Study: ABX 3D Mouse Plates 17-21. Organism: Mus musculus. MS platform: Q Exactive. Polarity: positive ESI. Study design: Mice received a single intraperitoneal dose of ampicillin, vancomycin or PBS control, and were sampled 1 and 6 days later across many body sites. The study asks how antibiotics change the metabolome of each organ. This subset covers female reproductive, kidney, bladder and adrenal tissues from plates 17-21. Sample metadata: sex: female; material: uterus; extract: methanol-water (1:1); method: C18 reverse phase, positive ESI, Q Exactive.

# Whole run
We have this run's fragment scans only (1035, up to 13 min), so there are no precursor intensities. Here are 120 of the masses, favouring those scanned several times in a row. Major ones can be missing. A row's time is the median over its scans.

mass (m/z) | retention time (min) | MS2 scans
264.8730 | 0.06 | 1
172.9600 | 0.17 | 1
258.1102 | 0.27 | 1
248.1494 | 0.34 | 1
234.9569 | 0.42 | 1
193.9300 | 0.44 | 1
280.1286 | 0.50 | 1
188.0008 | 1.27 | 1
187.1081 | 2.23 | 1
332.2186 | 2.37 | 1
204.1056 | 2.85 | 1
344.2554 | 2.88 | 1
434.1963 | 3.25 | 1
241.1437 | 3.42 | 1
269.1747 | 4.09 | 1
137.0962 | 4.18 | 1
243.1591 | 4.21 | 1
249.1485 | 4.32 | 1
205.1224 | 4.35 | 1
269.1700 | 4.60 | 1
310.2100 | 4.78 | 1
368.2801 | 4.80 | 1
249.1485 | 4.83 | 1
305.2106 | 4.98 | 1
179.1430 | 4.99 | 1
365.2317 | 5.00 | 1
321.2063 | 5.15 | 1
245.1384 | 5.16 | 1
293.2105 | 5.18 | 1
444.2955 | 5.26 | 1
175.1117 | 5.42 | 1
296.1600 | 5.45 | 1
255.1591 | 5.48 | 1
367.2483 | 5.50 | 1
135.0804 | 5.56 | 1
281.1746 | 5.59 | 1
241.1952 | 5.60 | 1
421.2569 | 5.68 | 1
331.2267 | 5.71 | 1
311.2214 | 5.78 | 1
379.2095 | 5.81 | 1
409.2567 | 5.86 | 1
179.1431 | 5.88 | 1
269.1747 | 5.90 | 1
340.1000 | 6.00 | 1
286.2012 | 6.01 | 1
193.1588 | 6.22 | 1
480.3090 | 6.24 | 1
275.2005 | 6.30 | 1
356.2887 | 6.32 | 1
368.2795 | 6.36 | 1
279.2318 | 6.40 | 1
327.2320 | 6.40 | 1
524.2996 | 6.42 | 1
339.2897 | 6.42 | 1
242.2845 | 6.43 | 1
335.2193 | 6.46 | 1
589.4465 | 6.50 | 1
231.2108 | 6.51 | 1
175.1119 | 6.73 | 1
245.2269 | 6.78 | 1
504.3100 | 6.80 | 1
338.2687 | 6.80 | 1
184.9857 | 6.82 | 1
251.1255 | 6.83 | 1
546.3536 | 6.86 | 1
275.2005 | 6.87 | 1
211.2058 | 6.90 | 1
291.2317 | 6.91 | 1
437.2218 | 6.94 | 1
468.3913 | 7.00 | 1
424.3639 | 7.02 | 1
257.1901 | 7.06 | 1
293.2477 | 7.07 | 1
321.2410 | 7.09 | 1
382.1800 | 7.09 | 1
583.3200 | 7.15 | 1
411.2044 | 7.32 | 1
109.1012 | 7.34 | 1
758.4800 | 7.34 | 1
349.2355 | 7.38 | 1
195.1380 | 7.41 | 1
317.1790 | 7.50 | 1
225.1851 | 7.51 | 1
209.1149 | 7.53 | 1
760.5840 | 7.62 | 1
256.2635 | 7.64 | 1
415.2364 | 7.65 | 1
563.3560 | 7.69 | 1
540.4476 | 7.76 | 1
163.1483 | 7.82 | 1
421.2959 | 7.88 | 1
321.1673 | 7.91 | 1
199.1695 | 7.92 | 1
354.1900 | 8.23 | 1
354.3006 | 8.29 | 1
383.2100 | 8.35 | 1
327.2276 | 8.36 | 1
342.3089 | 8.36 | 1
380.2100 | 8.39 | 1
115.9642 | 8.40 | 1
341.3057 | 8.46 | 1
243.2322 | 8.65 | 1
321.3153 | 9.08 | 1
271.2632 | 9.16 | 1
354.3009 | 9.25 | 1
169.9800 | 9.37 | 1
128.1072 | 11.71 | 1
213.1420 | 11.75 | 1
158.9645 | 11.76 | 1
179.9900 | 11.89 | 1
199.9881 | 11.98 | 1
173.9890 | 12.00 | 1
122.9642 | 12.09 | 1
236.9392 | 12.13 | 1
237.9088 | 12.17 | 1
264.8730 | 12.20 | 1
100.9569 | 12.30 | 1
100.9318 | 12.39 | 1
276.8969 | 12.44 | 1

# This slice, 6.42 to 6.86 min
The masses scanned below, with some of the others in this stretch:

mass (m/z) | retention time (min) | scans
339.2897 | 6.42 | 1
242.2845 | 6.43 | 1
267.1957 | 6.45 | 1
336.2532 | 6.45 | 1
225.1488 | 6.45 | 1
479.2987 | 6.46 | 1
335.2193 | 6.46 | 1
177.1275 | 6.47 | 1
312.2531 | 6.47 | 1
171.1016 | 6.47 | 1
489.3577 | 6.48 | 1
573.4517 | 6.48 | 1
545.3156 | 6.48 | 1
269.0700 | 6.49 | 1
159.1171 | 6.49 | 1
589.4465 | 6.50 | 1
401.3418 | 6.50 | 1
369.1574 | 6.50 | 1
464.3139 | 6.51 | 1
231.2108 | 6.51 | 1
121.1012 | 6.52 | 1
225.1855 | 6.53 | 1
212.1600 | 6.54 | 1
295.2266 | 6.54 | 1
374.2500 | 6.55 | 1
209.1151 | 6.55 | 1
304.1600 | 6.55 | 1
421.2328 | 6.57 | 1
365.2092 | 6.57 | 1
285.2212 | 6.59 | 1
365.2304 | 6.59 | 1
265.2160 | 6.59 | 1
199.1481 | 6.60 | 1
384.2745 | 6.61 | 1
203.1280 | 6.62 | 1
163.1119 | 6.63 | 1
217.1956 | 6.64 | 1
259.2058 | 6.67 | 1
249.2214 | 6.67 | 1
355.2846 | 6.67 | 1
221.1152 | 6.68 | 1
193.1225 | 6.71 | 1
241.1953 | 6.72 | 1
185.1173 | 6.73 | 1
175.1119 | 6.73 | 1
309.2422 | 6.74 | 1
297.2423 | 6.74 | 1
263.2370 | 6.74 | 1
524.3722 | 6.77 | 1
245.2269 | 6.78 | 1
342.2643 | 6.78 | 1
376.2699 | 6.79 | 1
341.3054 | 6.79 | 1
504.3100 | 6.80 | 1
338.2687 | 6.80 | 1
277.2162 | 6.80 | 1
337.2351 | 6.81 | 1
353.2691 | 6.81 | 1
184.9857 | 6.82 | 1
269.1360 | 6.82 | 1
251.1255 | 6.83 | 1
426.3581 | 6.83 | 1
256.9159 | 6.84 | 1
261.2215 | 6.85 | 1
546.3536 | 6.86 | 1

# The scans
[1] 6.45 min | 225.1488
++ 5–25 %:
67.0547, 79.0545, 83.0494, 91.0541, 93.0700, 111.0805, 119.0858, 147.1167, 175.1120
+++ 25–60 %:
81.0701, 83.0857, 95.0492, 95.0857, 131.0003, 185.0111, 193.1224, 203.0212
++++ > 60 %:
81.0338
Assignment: Likely formula C13H20O3 ([M+H]+, ion C13H21O3+). Class: Fatty Acyls.
Possible structures for C13H20O3 [M+H]+ (probability):
- methyl 8-(furan-2-yl)octanoate, COC(=O)CCCCCCCc1ccco1, p=36%
- Methyl jasmonate, CCC=CCC1C(=O)CCC1CC(=O)OC, p=3%
- other, p=61%
Annotated peaks:
- m/z 193.1224 C12H17O2+
- m/z 175.1120 C12H15O+
- m/z 147.1167 C11H15+
- m/z 119.0858 C9H11+
- m/z 111.0805 C7H11O+
- m/z 95.0857 C7H11+
- m/z 95.0492 C6H7O+
- m/z 93.0700 C7H9+
- m/z 91.0541 C7H7+
- m/z 83.0857 C6H11+
- m/z 83.0494 C5H7O+
- m/z 81.0701 C6H9+
- m/z 81.0338 C5H5O+
- m/z 79.0545 C6H7+
- m/z 67.0547 C5H7+

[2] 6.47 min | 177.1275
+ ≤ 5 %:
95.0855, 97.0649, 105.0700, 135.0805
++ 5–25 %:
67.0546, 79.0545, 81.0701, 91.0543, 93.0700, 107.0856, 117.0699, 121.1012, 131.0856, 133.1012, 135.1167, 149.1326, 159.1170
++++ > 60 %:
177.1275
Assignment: Ion formula C12H17O+; adduct and structure open.
Annotated peaks:
- m/z 177.1275 precursor
- m/z 159.1170 C12H15+
- m/z 149.1326 C11H17+
- m/z 135.1167 C10H15+
- m/z 135.0805 C9H11O+
- m/z 133.1012 C10H13+
- m/z 131.0856 C10H11+
- m/z 121.1012 C9H13+
- m/z 117.0699 C9H9+
- m/z 107.0856 C8H11+
- m/z 105.0700 C8H9+
- m/z 97.0649 C6H9O+
- m/z 95.0855 C7H11+
- m/z 93.0700 C7H9+
- m/z 91.0543 C7H7+
- m/z 81.0701 C6H9+
- m/z 79.0545 C6H7+
- m/z 67.0546 C5H7+

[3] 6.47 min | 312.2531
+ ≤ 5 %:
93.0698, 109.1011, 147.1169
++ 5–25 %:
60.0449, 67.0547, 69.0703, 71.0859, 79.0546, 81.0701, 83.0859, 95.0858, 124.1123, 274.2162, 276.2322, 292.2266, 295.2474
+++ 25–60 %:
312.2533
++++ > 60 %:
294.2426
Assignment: Ion formula C18H34NO3+; adduct and structure open.
Annotated peaks:
- m/z 312.2533 precursor
- m/z 294.2426 C18H32NO2+
- m/z 276.2322 C18H30NO+
- m/z 147.1169 C11H15+
- m/z 124.1123 C8H14N+
- m/z 109.1011 C8H13+
- m/z 95.0858 C7H11+
- m/z 93.0698 C7H9+
- m/z 83.0859 C6H11+
- m/z 81.0701 C6H9+
- m/z 79.0546 C6H7+
- m/z 71.0859 C5H11+
- m/z 69.0703 C5H9+
- m/z 67.0547 C5H7+
- m/z 60.0449 C2H6NO+

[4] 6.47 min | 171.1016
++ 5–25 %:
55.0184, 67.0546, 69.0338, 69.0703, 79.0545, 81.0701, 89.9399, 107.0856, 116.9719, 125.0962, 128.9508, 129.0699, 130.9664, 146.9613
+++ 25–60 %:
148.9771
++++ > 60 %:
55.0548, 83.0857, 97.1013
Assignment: Ion formula C9H15O3+; adduct and structure open. Class: Lactones.
Annotated peaks:
- m/z 125.0962 C8H13O+
- m/z 107.0856 C8H11+
- m/z 97.1013 C7H13+
- m/z 83.0857 C6H11+
- m/z 81.0701 C6H9+
- m/z 79.0545 C6H7+
- m/z 69.0703 C5H9+
- m/z 69.0338 C4H5O+
- m/z 67.0546 C5H7+
- m/z 55.0548 C4H7+
- m/z 55.0184 C3H3O+

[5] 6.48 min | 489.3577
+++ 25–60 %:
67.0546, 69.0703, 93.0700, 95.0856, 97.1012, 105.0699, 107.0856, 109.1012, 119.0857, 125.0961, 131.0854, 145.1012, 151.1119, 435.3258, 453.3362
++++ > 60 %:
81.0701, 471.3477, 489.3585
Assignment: Ion formula C30H49O5+; adduct and structure open.
Annotated peaks:
- m/z 489.3585 precursor
- m/z 471.3477 C30H47O4+
- m/z 453.3362 C30H45O3+
- m/z 435.3258 C30H43O2+
- m/z 151.1119 C10H15O+
- m/z 145.1012 C11H13+
- m/z 131.0854 C10H11+
- m/z 125.0961 C8H13O+
- m/z 119.0857 C9H11+
- m/z 109.1012 C8H13+
- m/z 107.0856 C8H11+
- m/z 105.0699 C8H9+
- m/z 97.1012 C7H13+
- m/z 95.0856 C7H11+
- m/z 93.0700 C7H9+
- m/z 81.0701 C6H9+
- m/z 69.0703 C5H9+
- m/z 67.0546 C5H7+

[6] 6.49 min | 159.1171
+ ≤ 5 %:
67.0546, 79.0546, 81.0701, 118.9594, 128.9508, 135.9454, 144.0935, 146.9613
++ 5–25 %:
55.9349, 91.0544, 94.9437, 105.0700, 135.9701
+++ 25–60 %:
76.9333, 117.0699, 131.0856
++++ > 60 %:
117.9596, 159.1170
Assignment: Ion formula C12H15+; adduct and structure open.

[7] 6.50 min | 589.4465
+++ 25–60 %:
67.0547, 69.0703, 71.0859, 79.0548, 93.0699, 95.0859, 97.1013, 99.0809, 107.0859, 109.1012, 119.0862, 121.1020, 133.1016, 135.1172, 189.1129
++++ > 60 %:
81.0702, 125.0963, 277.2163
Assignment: Ion formula C36H61O6+; adduct and structure open.
Annotated peaks:
- m/z 277.2163 C18H29O2+
- m/z 189.1129 C9H17O4+
- m/z 135.1172 C10H15+
- m/z 133.1016 C10H13+
- m/z 125.0963 C8H13O+
- m/z 121.1020 C9H13+
- m/z 119.0862 C9H11+
- m/z 109.1012 C8H13+
- m/z 107.0859 C8H11+
- m/z 99.0809 C6H11O+
- m/z 97.1013 C7H13+
- m/z 95.0859 C7H11+
- m/z 93.0699 C7H9+
- m/z 81.0702 C6H9+
- m/z 79.0548 C6H7+
- m/z 71.0859 C5H11+
- m/z 69.0703 C5H9+
- m/z 67.0547 C5H7+

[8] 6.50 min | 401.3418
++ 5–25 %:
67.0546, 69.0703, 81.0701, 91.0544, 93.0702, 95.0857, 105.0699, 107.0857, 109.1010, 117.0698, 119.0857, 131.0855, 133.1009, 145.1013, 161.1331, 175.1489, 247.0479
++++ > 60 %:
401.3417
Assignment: Ion formula C27H45O2+; adduct and structure open.
Annotated peaks:
- m/z 401.3417 precursor
- m/z 175.1489 C13H19+
- m/z 161.1331 C12H17+
- m/z 145.1013 C11H13+
- m/z 133.1009 C10H13+
- m/z 131.0855 C10H11+
- m/z 119.0857 C9H11+
- m/z 117.0698 C9H9+
- m/z 109.1010 C8H13+
- m/z 107.0857 C8H11+
- m/z 105.0699 C8H9+
- m/z 95.0857 C7H11+
- m/z 93.0702 C7H9+
- m/z 91.0544 C7H7+
- m/z 81.0701 C6H9+
- m/z 69.0703 C5H9+
- m/z 67.0546 C5H7+

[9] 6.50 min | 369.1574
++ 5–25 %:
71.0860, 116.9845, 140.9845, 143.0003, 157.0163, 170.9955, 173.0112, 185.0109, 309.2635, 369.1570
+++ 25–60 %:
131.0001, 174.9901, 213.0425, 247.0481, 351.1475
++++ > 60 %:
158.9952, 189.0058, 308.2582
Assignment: Mass differences fit H2O to 351.1475. Small ions: 71.0860 C5H11+.

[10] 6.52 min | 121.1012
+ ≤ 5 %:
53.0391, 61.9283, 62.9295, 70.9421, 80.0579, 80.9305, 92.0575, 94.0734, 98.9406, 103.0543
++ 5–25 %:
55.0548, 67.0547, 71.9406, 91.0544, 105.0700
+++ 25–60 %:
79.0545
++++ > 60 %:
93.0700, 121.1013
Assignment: Ion formula C9H13+; adduct and structure open.
Annotated peaks:
- m/z 121.1013 precursor
- m/z 105.0700 C8H9+
- m/z 93.0700 C7H9+
- m/z 91.0544 C7H7+
- m/z 79.0545 C6H7+
- m/z 67.0547 C5H7+
- m/z 55.0548 C4H7+
- m/z 53.0391 C4H5+

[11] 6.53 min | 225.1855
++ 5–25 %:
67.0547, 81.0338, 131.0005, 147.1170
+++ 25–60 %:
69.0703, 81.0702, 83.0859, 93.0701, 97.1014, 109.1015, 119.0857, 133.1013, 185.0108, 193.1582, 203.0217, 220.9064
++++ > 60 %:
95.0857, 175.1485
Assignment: Ion formula C14H25O2+; adduct and structure open.
Annotated peaks:
- m/z 193.1582 C13H21O+
- m/z 175.1485 C13H19+
- m/z 147.1170 C11H15+
- m/z 119.0857 C9H11+
- m/z 109.1015 C8H13+
- m/z 97.1014 C7H13+
- m/z 95.0857 C7H11+
- m/z 93.0701 C7H9+
- m/z 83.0859 C6H11+
- m/z 81.0702 C6H9+
- m/z 81.0338 C5H5O+
- m/z 69.0703 C5H9+
- m/z 67.0547 C5H7+

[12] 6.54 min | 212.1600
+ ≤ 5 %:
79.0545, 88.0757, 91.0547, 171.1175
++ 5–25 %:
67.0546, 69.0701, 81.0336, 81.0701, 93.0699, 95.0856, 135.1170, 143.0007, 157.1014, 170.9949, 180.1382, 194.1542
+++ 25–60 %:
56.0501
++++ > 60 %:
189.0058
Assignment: Not annotated.

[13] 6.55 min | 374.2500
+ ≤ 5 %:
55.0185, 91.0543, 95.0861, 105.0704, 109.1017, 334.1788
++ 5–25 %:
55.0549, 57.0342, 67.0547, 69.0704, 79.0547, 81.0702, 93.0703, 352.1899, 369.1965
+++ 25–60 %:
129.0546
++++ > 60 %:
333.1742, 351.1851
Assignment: Small ions: 129.0546 C6H9O3+, 93.0703 C7H9+, 81.0702 C6H9+, 79.0547 C6H7+, 69.0704 C5H9+, 67.0547 C5H7+.

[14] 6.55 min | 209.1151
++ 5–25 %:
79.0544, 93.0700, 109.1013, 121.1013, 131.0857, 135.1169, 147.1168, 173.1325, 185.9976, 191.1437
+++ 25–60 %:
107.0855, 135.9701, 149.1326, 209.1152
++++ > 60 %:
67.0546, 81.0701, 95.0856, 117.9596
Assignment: Likely formula C10H18O3 ([M+Na]+, ion C10H18NaO3+). Another ion of the same compound would help confirm this.
Annotated peaks:
- m/z 209.1152 precursor
- m/z 135.1169 C10H15+
- m/z 131.0857 C10H11+
- m/z 121.1013 C9H13+
- m/z 109.1013 C8H13+
- m/z 107.0855 C8H11+
- m/z 95.0856 C7H11+
- m/z 93.0700 C7H9+
- m/z 81.0701 C6H9+
- m/z 79.0544 C6H7+
- m/z 67.0546 C5H7+

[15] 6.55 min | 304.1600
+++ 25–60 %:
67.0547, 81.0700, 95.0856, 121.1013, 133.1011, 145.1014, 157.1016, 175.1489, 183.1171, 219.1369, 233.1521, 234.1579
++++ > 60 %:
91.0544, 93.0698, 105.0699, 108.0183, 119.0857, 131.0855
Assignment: Small ions: 95.0856 C7H11+, 93.0698 C7H9+, 91.0544 C7H7+, 81.0700 C6H9+, 67.0547 C5H7+. Commonly read as 91.0544 (benzyl or tropylium), though other structures fit.

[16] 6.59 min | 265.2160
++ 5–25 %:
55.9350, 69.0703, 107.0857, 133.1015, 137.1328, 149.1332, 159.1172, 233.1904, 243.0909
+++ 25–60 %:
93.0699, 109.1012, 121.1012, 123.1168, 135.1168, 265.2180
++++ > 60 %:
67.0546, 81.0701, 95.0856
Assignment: Ion formula C17H29O2+; adduct and structure open. Class: Fatty Acyls.
Annotated peaks:
- m/z 265.2180 precursor
- m/z 233.1904 C16H25O+
- m/z 149.1332 C11H17+
- m/z 137.1328 C10H17+
- m/z 135.1168 C10H15+
- m/z 133.1015 C10H13+
- m/z 123.1168 C9H15+
- m/z 121.1012 C9H13+
- m/z 109.1012 C8H13+
- m/z 107.0857 C8H11+
- m/z 95.0856 C7H11+
- m/z 93.0699 C7H9+
- m/z 81.0701 C6H9+
- m/z 69.0703 C5H9+
- m/z 67.0546 C5H7+

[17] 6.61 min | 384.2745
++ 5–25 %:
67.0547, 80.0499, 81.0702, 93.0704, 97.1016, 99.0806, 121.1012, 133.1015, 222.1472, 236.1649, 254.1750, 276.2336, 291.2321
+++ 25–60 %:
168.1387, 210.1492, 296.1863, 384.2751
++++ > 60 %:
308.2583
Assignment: Ion formula C21H38NO5+; adduct and structure open.
Annotated peaks:
- m/z 384.2751 precursor
- m/z 308.2583 C19H34NO2+
- m/z 296.1863 C16H26NO4+
- m/z 291.2321 C19H31O2+
- m/z 254.1750 C14H24NO3+
- m/z 236.1649 C14H22NO2+
- m/z 210.1492 C12H20NO2+
- m/z 168.1387 C10H18NO+
- m/z 133.1015 C10H13+
- m/z 121.1012 C9H13+
- m/z 99.0806 C6H11O+
- m/z 97.1016 C7H13+
- m/z 93.0704 C7H9+
- m/z 81.0702 C6H9+
- m/z 80.0499 C5H6N+
- m/z 67.0547 C5H7+

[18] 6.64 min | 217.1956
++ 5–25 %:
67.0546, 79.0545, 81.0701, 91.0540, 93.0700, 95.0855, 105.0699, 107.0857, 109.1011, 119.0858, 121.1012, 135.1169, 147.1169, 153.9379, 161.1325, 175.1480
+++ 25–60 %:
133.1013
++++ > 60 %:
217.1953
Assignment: Ion formula C16H25+; adduct and structure open.
Annotated peaks:
- m/z 217.1953 precursor
- m/z 175.1480 C13H19+
- m/z 161.1325 C12H17+
- m/z 147.1169 C11H15+
- m/z 135.1169 C10H15+
- m/z 133.1013 C10H13+
- m/z 121.1012 C9H13+
- m/z 119.0858 C9H11+
- m/z 109.1011 C8H13+
- m/z 107.0857 C8H11+
- m/z 105.0699 C8H9+
- m/z 95.0855 C7H11+
- m/z 93.0700 C7H9+
- m/z 91.0540 C7H7+
- m/z 81.0701 C6H9+
- m/z 79.0545 C6H7+
- m/z 67.0546 C5H7+

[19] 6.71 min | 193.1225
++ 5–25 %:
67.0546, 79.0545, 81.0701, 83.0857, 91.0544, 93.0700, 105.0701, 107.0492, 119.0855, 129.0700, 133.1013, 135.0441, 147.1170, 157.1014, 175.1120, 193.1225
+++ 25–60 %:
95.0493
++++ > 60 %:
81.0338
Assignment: Ion formula C12H17O2+; adduct and structure open.
Annotated peaks:
- m/z 193.1225 precursor
- m/z 175.1120 C12H15O+
- m/z 157.1014 C12H13+
- m/z 147.1170 C11H15+
- m/z 135.0441 C8H7O2+
- m/z 133.1013 C10H13+
- m/z 129.0700 C10H9+
- m/z 119.0855 C9H11+
- m/z 107.0492 C7H7O+
- m/z 105.0701 C8H9+
- m/z 95.0493 C6H7O+
- m/z 93.0700 C7H9+
- m/z 91.0544 C7H7+
- m/z 83.0857 C6H11+
- m/z 81.0701 C6H9+
- m/z 81.0338 C5H5O+
- m/z 79.0545 C6H7+
- m/z 67.0546 C5H7+

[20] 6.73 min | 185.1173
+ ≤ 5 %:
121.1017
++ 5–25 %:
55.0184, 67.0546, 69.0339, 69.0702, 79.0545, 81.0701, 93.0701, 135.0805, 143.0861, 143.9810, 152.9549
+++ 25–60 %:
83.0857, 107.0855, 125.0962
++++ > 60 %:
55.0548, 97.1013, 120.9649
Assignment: Ion formula C10H17O3+; adduct and structure open.
Annotated peaks:
- m/z 135.0805 C9H11O+
- m/z 125.0962 C8H13O+
- m/z 121.1017 C9H13+
- m/z 107.0855 C8H11+
- m/z 97.1013 C7H13+
- m/z 93.0701 C7H9+
- m/z 83.0857 C6H11+
- m/z 81.0701 C6H9+
- m/z 79.0545 C6H7+
- m/z 69.0702 C5H9+
- m/z 69.0339 C4H5O+
- m/z 67.0546 C5H7+
- m/z 55.0548 C4H7+
- m/z 55.0184 C3H3O+

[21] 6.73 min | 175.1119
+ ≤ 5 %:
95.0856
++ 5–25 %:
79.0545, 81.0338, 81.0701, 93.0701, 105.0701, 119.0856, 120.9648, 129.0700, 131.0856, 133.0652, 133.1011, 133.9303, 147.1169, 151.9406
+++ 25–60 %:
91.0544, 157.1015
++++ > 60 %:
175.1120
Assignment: Ion formula C12H15O+; adduct and structure open.
Annotated peaks:
- m/z 175.1120 precursor
- m/z 157.1015 C12H13+
- m/z 147.1169 C11H15+
- m/z 133.1011 C10H13+
- m/z 133.0652 C9H9O+
- m/z 131.0856 C10H11+
- m/z 129.0700 C10H9+
- m/z 119.0856 C9H11+
- m/z 105.0701 C8H9+
- m/z 95.0856 C7H11+
- m/z 93.0701 C7H9+
- m/z 91.0544 C7H7+
- m/z 81.0701 C6H9+
- m/z 81.0338 C5H5O+
- m/z 79.0545 C6H7+

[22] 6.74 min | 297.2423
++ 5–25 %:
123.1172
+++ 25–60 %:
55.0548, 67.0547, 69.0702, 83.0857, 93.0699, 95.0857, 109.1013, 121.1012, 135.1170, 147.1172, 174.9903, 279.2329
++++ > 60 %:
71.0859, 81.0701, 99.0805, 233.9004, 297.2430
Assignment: A weak lead: FA 18:2;O, C18H32O3, [M+H]+.
Annotated peaks:
- m/z 297.2430 precursor
- m/z 279.2329 C18H31O2+
- m/z 147.1172 C11H15+
- m/z 135.1170 C10H15+
- m/z 123.1172 C9H15+
- m/z 121.1012 C9H13+
- m/z 109.1013 C8H13+
- m/z 99.0805 C6H11O+
- m/z 95.0857 C7H11+
- m/z 93.0699 C7H9+
- m/z 83.0857 C6H11+
- m/z 81.0701 C6H9+
- m/z 71.0859 C5H11+
- m/z 69.0702 C5H9+
- m/z 67.0547 C5H7+
- m/z 55.0548 C4H7+

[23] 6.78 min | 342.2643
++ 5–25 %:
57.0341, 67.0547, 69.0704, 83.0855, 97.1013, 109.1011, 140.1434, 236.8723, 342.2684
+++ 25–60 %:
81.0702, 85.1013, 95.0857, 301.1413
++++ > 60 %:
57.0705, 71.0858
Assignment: Best ion formula, uncertain: C19H36NO4+. Another ion of the same compound would help confirm this.
Annotated peaks:
- m/z 109.1011 C8H13+
- m/z 97.1013 C7H13+
- m/z 95.0857 C7H11+
- m/z 85.1013 C6H13+
- m/z 83.0855 C6H11+
- m/z 81.0702 C6H9+
- m/z 71.0858 C5H11+
- m/z 69.0704 C5H9+
- m/z 67.0547 C5H7+
- m/z 57.0705 C4H9+
- m/z 57.0341 C3H5O+

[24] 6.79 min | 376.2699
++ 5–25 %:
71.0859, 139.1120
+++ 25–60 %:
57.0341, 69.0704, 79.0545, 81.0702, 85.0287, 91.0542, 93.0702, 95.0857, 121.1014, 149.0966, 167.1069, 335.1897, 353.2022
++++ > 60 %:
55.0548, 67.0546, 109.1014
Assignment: Likely formula C19H34O6 ([M+NH4]+, ion C19H38NO6+).
Annotated peaks:
- m/z 167.1069 C10H15O2+
- m/z 149.0966 C10H13O+
- m/z 139.1120 C9H15O+
- m/z 121.1014 C9H13+
- m/z 109.1014 C8H13+
- m/z 95.0857 C7H11+
- m/z 93.0702 C7H9+
- m/z 91.0542 C7H7+
- m/z 85.0287 C4H5O2+
- m/z 81.0702 C6H9+
- m/z 79.0545 C6H7+
- m/z 71.0859 C5H11+
- m/z 69.0704 C5H9+
- m/z 67.0546 C5H7+
- m/z 57.0341 C3H5O+
- m/z 55.0548 C4H7+

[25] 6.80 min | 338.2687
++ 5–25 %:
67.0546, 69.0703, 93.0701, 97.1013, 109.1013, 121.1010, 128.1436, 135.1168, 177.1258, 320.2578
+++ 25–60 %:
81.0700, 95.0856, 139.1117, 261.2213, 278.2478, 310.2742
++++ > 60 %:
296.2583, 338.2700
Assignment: Ion formula C20H36NO3+; adduct and structure open.
Annotated peaks:
- m/z 338.2700 precursor
- m/z 320.2578 C20H34NO2+
- m/z 310.2742 C19H36NO2+
- m/z 296.2583 C18H34NO2+
- m/z 278.2478 C18H32NO+
- m/z 261.2213 C18H29O+
- m/z 139.1117 C9H15O+
- m/z 135.1168 C10H15+
- m/z 128.1436 C8H18N+
- m/z 121.1010 C9H13+
- m/z 109.1013 C8H13+
- m/z 97.1013 C7H13+
- m/z 95.0856 C7H11+
- m/z 93.0701 C7H9+
- m/z 81.0700 C6H9+
- m/z 69.0703 C5H9+
- m/z 67.0546 C5H7+

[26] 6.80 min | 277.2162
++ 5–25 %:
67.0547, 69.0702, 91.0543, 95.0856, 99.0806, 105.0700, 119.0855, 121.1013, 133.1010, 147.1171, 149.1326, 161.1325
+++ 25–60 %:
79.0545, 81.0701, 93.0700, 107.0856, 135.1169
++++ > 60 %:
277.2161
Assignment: Ion formula C18H29O2+; adduct and structure open.
Annotated peaks:
- m/z 277.2161 precursor
- m/z 161.1325 C12H17+
- m/z 149.1326 C11H17+
- m/z 147.1171 C11H15+
- m/z 135.1169 C10H15+
- m/z 133.1010 C10H13+
- m/z 121.1013 C9H13+
- m/z 119.0855 C9H11+
- m/z 107.0856 C8H11+
- m/z 105.0700 C8H9+
- m/z 99.0806 C6H11O+
- m/z 95.0856 C7H11+
- m/z 93.0700 C7H9+
- m/z 91.0543 C7H7+
- m/z 81.0701 C6H9+
- m/z 79.0545 C6H7+
- m/z 69.0702 C5H9+
- m/z 67.0547 C5H7+

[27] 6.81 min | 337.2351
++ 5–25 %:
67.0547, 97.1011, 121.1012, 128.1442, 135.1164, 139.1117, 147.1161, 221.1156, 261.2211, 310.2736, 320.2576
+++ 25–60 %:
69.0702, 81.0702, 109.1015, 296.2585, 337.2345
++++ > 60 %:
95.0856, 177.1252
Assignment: Best ion formula, uncertain: C18H34NaO4+.
Annotated peaks:
- m/z 337.2345 precursor
- m/z 261.2211 C18H29O+
- m/z 221.1156 C11H18NaO3+
- m/z 177.1252 C10H18NaO+
- m/z 147.1161 C11H15+
- m/z 139.1117 C9H15O+
- m/z 135.1164 C10H15+
- m/z 121.1012 C9H13+
- m/z 109.1015 C8H13+
- m/z 97.1011 C7H13+
- m/z 95.0856 C7H11+
- m/z 81.0702 C6H9+
- m/z 69.0702 C5H9+
- m/z 67.0547 C5H7+

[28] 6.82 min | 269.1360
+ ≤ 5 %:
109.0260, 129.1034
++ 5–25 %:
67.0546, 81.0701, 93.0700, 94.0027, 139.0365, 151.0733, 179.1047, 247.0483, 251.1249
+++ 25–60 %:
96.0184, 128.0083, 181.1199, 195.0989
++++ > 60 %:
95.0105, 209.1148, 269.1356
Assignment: Likely formula C12H22O5 ([M+Na]+, ion C12H22NaO5+).
Annotated peaks:
- m/z 269.1356 precursor
- m/z 251.1249 C12H20NaO4+
- m/z 209.1148 C10H18NaO3+
- m/z 195.0989 C9H16NaO3+
- m/z 181.1199 C9H18NaO2+
- m/z 179.1047 C9H16NaO2+
- m/z 151.0733 C7H12NaO2+
- m/z 139.0365 C5H8NaO3+
- m/z 109.0260 C4H6NaO2+
- m/z 95.0105 C3H4NaO2+
- m/z 93.0700 C7H9+
- m/z 81.0701 C6H9+
- m/z 67.0546 C5H7+

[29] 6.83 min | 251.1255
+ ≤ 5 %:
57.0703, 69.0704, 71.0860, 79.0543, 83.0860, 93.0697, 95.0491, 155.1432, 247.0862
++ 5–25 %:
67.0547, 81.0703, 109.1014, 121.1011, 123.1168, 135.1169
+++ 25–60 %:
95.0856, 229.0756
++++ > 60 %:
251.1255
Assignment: Likely formula C12H20O4 ([M+Na]+, ion C12H20NaO4+). Class: Fatty Acyls.
Annotated peaks:
- m/z 251.1255 precursor
- m/z 155.1432 C10H19O+
- m/z 135.1169 C10H15+
- m/z 123.1168 C9H15+
- m/z 121.1011 C9H13+
- m/z 109.1014 C8H13+
- m/z 95.0856 C7H11+
- m/z 95.0491 C6H7O+
- m/z 93.0697 C7H9+
- m/z 83.0860 C6H11+
- m/z 81.0703 C6H9+
- m/z 79.0543 C6H7+
- m/z 71.0860 C5H11+
- m/z 69.0704 C5H9+
- m/z 67.0547 C5H7+
- m/z 57.0703 C4H9+

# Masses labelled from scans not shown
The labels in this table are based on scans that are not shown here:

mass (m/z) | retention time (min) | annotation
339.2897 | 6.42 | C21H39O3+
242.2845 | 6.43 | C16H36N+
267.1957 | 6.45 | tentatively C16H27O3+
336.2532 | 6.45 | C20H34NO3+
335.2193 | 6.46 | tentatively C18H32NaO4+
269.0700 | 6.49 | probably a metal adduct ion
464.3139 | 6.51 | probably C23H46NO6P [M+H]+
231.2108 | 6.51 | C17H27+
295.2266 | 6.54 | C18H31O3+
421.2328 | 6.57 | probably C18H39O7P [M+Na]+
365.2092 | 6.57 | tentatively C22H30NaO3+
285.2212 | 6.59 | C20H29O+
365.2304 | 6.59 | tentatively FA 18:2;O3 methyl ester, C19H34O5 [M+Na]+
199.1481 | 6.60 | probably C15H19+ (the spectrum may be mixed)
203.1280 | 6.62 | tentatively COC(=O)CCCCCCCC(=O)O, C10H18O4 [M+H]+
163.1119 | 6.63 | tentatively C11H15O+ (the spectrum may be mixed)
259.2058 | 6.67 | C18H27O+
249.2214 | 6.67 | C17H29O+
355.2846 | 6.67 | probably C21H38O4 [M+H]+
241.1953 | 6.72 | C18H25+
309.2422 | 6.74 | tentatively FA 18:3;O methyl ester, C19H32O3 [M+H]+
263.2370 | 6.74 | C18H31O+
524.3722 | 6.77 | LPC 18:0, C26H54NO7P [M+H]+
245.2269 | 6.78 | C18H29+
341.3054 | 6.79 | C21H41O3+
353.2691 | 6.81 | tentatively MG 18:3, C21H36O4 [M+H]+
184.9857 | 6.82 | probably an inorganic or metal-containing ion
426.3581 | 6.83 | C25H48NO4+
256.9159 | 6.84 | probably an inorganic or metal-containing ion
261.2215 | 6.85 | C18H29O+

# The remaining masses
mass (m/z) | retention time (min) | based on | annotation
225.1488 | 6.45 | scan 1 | probably C13H20O3 [M+H]+
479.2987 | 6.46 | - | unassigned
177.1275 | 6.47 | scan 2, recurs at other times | C12H17O+ (perhaps background, or a peak's tail)
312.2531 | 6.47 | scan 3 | C18H34NO3+
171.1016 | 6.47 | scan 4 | C9H15O3+
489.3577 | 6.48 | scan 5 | C30H49O5+
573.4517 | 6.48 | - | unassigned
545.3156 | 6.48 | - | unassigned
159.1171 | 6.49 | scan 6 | probably C12H15+
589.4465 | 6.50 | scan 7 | C36H61O6+
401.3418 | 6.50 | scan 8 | C27H45O2+
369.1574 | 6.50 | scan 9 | unassigned
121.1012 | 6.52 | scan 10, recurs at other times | C9H13+ (perhaps background, or a peak's tail)
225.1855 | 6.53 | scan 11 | C14H25O2+
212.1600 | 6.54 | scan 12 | unassigned
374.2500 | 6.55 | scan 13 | unassigned
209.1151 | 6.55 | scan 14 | probably C10H18O3 [M+Na]+
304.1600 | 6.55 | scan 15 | unassigned
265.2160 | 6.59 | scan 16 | C17H29O2+
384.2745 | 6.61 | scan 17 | C21H38NO5+
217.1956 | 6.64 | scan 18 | C16H25+
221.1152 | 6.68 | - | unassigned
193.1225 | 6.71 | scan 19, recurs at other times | C12H17O2+ (perhaps background, or a peak's tail)
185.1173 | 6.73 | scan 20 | C10H17O3+
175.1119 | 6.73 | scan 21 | C12H15O+
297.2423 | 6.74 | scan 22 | tentatively FA 18:2;O, C18H32O3 [M+H]+
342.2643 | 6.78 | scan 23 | tentatively C19H36NO4+
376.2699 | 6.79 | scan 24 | probably C19H34O6 [M+NH4]+
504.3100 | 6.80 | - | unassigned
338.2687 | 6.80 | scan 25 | C20H36NO3+
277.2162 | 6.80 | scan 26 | C18H29O2+
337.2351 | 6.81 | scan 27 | tentatively C18H34NaO4+
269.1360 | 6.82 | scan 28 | probably C12H22O5 [M+Na]+
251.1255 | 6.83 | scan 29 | probably C12H20O4 [M+Na]+
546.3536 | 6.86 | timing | probably [M+Na]+ of the molecule that gives 524.3722 (LPC 18:0)

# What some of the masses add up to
- At 6.77 min, 2 masses probably come from one molecule, LPC 18:0 (C26H54NO7P): 524.3722 [M+H]+ and 546.3536 [M+Na]+.